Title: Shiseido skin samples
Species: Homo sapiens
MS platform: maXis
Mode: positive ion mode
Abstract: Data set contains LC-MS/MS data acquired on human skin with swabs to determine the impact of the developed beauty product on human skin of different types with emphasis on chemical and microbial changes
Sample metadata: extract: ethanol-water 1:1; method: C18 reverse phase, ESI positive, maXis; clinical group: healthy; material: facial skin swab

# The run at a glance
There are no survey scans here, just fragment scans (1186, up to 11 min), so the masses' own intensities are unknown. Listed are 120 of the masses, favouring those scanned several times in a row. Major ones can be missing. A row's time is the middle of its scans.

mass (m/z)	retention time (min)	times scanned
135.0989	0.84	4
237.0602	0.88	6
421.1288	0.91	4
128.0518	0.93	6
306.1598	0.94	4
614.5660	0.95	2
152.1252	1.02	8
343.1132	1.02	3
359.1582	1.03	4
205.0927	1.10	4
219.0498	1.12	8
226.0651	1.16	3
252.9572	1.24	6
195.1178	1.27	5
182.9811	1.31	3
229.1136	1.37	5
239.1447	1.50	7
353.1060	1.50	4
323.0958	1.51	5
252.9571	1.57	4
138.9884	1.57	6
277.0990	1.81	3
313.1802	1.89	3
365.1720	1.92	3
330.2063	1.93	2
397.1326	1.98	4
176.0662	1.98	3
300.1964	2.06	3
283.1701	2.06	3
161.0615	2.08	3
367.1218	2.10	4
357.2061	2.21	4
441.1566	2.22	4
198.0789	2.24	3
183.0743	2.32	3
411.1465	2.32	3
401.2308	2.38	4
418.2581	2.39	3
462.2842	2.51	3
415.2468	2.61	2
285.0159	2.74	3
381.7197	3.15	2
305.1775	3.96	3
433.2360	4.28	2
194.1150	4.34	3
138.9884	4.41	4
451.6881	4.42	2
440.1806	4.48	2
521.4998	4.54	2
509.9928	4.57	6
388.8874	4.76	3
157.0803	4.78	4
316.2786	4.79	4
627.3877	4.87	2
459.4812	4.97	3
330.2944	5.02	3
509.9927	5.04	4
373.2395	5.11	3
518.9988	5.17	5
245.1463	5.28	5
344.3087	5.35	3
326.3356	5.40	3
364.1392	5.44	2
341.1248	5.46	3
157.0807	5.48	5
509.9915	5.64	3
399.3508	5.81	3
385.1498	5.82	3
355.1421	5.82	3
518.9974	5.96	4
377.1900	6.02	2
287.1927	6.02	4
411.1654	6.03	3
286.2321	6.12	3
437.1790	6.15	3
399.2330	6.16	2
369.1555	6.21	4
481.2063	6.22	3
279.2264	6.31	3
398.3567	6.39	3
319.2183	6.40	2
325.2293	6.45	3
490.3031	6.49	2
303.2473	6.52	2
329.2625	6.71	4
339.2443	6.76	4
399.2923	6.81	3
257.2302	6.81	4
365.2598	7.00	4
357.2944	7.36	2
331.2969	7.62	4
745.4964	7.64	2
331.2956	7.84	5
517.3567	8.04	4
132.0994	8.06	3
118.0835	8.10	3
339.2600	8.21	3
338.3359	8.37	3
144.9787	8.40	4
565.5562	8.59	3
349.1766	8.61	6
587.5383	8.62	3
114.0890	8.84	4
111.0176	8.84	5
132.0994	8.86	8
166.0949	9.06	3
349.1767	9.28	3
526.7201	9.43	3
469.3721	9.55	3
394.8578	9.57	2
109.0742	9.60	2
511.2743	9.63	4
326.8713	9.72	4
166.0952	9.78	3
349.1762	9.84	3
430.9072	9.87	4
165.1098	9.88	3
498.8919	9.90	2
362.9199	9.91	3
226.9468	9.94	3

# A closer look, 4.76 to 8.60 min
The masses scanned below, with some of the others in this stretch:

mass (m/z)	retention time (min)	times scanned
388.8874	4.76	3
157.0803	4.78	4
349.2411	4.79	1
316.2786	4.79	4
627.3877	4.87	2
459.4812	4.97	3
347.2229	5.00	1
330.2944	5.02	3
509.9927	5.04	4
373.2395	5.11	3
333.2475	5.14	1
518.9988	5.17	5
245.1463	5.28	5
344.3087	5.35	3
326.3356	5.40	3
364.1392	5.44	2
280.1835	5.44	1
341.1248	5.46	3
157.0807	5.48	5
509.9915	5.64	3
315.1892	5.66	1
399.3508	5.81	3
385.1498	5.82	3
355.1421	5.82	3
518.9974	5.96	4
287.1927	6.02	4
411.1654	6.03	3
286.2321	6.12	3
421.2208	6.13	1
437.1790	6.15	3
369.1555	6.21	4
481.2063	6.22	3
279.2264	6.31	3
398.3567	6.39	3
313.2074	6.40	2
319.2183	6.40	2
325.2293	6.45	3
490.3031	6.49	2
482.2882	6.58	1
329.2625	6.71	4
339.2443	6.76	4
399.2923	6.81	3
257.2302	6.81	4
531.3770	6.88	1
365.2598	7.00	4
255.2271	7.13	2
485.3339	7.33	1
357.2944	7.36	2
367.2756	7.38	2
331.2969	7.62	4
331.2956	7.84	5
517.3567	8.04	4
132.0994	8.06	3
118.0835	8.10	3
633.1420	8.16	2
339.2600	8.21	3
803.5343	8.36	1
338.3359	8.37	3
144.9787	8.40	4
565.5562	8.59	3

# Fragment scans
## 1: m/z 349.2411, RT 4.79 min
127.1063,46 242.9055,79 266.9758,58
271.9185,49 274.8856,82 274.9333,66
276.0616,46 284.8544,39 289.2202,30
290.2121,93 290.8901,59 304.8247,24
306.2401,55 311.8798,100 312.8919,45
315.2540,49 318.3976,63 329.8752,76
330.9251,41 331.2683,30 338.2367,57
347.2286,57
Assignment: Neutral losses: H2S to 315.2540, C2H4O2 to 289.2202.

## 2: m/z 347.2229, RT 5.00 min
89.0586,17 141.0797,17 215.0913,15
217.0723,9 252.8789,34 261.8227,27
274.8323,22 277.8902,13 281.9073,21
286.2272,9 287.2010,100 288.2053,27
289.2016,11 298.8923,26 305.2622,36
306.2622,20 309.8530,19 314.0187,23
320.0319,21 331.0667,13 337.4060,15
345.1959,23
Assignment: Neutral losses: C2H4O2 to 287.2010. By mass alone: 89.0586 C4H9O2+.

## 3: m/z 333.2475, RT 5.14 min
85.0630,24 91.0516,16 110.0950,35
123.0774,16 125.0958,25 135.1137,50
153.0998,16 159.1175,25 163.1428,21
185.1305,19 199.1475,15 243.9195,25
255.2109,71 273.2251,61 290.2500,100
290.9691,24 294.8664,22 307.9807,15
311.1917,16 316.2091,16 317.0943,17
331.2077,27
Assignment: Neutral losses: C2H4O2 to 273.2251. By mass alone: 163.1428 C7H19N2O2+.

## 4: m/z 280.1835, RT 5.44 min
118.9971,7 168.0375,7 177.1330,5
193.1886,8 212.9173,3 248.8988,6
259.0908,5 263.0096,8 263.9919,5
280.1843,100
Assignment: Tentative composition C17H27ClN+.

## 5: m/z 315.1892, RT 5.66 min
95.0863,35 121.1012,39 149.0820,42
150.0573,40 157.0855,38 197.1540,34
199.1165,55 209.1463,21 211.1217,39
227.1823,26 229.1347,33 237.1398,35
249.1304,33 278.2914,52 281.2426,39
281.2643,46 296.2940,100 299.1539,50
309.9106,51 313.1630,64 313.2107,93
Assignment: Neutral losses: C6H6 to 237.1398. By mass alone: 95.0863 C7H11+.

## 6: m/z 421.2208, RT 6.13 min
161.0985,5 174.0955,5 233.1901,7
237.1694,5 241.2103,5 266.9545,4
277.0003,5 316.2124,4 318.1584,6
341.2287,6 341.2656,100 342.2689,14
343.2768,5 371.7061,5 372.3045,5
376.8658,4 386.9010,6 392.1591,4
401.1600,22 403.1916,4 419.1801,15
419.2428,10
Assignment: C18H38NaO7S+; most likely C18H38O7S as [M+Na]+. No structure assigned. Confidence 0.91.
Chance of each structure for C18H38O7S [M+Na]+:
2-[2-(2-dodecoxyethoxy)ethoxy]ethyl hydrogen sulfate, CCCCCCCCCCCCOCCOCCOCCOS(=O)(=O)O 0.51
none of these 0.49
Assigned peaks:
341.2656 C18H38NaO4+ loss of SO3
341.2287 C17H34NaO5+ loss of CH4O2S
161.0985 C8H17OS+

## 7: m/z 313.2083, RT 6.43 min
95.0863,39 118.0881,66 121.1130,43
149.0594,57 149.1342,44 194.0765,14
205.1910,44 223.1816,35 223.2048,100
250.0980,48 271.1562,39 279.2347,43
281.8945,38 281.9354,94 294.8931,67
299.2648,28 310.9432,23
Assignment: By mass alone: 149.1342 C11H17+, 118.0881 C5H12NO2+, 95.0863 C7H11+.

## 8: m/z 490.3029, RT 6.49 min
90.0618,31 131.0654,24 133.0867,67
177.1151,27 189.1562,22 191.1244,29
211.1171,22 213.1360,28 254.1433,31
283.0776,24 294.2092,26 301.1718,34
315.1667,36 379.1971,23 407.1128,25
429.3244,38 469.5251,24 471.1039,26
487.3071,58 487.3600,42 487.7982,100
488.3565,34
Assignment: No confident match or formula.

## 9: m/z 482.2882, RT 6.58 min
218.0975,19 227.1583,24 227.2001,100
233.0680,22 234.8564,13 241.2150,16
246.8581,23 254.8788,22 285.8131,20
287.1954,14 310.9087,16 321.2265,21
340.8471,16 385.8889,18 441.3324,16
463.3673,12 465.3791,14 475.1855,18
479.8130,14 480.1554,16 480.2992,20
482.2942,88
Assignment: Candidate ion formulas, none certain: C22H45NO8P+, score 0.09.

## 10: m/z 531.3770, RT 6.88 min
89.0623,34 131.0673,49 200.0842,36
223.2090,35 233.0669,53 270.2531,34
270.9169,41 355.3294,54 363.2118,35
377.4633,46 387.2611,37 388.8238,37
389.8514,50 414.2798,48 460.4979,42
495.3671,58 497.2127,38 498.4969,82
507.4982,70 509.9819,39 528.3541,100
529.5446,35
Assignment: Tentative composition C34H52NaO3+. This ion alone may not settle the call.

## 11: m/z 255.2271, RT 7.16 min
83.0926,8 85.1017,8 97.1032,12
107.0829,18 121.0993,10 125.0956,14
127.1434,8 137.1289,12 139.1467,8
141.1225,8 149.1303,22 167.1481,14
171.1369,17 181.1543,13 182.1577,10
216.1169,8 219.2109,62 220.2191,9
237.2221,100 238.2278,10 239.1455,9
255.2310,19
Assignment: No confident match or formula.

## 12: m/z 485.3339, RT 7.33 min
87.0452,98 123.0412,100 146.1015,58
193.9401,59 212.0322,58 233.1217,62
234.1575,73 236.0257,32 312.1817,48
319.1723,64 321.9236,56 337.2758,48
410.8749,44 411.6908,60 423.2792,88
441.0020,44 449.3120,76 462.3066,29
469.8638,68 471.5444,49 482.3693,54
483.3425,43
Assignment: Neutral losses: 2 H2O to 449.3120. By mass alone: 87.0452 C4H7O2+.

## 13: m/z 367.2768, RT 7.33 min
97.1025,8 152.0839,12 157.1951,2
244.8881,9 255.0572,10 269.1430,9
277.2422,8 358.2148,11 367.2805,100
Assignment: By mass alone: 157.1951 C11H25+, 97.1025 C7H13+.

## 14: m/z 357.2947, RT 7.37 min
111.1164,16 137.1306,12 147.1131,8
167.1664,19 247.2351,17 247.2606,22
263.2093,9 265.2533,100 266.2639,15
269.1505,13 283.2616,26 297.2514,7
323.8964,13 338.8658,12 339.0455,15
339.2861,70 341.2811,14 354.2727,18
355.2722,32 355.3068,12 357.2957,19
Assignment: Neutral losses: H2O to 339.2861. By mass alone: 111.1164 C8H15+.

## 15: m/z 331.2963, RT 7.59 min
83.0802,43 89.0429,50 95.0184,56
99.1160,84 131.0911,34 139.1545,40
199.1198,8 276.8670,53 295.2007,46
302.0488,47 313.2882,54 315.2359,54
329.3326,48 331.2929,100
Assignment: Neutral losses: H2O to 313.2882. By mass alone: 99.1160 C7H15+.

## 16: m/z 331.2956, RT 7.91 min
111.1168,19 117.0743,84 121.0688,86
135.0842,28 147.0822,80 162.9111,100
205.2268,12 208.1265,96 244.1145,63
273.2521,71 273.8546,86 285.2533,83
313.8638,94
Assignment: Neutral losses: C2H6O to 285.2533. By mass alone: 111.1168 C8H15+.

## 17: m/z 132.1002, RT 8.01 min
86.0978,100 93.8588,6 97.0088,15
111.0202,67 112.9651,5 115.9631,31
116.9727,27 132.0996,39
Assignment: C6H14NO2+; most likely C6H13NO2 as [M+H]+. No structure assigned. Much of the strong signal is not assigned to this ion.

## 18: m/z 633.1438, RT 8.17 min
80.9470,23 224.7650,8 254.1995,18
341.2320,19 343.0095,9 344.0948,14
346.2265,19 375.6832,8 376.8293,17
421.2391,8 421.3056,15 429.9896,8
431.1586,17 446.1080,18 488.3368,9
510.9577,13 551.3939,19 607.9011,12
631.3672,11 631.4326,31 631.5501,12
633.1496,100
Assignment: Tentative composition C27H30NaO16+. A better scan would help confirm this.

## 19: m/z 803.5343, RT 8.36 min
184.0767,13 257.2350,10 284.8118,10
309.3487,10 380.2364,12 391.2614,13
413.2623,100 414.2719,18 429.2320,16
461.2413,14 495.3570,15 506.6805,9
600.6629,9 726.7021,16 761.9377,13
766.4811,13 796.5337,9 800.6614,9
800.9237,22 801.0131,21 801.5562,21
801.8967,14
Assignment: Tentative composition C48H76NaO8+. This ion alone may not settle the call. Confidence 0.54.
Assigned peaks:
495.3570 C34H48NaO+
429.2320 C25H33O6+
413.2623 C24H38NaO4+
309.3487 C22H45+

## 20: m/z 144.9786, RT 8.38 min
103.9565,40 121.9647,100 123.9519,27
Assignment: Reads as inorganic or metal-containing ion. A better scan would help confirm this. Confidence 0.76.

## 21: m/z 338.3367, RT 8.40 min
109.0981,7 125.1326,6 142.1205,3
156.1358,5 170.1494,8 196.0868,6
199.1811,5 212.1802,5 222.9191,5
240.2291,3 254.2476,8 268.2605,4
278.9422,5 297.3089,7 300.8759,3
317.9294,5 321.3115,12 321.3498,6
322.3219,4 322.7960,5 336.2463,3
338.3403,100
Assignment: Neutral losses: NH3 to 321.3115. By mass alone: 125.1326 C9H17+.

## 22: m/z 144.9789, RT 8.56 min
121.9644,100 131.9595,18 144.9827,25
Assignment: Reads as inorganic or metal-containing ion. A better scan would help confirm this. Confidence 0.73.

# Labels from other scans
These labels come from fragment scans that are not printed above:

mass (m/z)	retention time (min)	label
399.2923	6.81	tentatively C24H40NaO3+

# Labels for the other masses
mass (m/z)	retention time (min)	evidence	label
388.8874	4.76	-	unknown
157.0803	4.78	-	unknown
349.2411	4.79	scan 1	unknown
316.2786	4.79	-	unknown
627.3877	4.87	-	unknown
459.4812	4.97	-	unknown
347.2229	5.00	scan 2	unknown
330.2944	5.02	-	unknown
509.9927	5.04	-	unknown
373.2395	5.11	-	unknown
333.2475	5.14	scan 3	unknown
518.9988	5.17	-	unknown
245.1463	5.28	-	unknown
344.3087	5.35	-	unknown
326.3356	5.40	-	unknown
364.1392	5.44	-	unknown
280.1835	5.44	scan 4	tentatively C17H27ClN+
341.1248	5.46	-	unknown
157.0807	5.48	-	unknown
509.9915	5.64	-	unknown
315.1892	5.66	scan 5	unknown
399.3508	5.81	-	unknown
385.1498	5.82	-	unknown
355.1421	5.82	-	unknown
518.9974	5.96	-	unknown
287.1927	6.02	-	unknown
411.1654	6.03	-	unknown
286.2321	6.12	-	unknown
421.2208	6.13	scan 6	probably C18H38O7S [M+Na]+
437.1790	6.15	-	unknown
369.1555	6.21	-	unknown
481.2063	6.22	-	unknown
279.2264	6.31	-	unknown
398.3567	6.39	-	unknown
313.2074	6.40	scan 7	unknown
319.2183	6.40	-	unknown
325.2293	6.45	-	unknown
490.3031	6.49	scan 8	unknown
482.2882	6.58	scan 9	unknown
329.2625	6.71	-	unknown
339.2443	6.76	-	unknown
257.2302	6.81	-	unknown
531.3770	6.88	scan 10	tentatively C34H52NaO3+
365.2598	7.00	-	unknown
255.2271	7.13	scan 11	unknown
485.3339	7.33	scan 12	unknown
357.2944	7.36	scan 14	unknown
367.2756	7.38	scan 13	unknown
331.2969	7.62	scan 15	unknown
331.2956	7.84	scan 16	unknown
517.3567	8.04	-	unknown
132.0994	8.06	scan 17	probably C6H13NO2 [M+H]+ (the spectrum may be mixed)
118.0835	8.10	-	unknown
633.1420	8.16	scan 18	tentatively C27H30NaO16+
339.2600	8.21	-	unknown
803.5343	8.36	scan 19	tentatively C48H76NaO8+
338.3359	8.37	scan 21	unknown
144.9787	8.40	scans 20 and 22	probably an inorganic or metal-containing ion
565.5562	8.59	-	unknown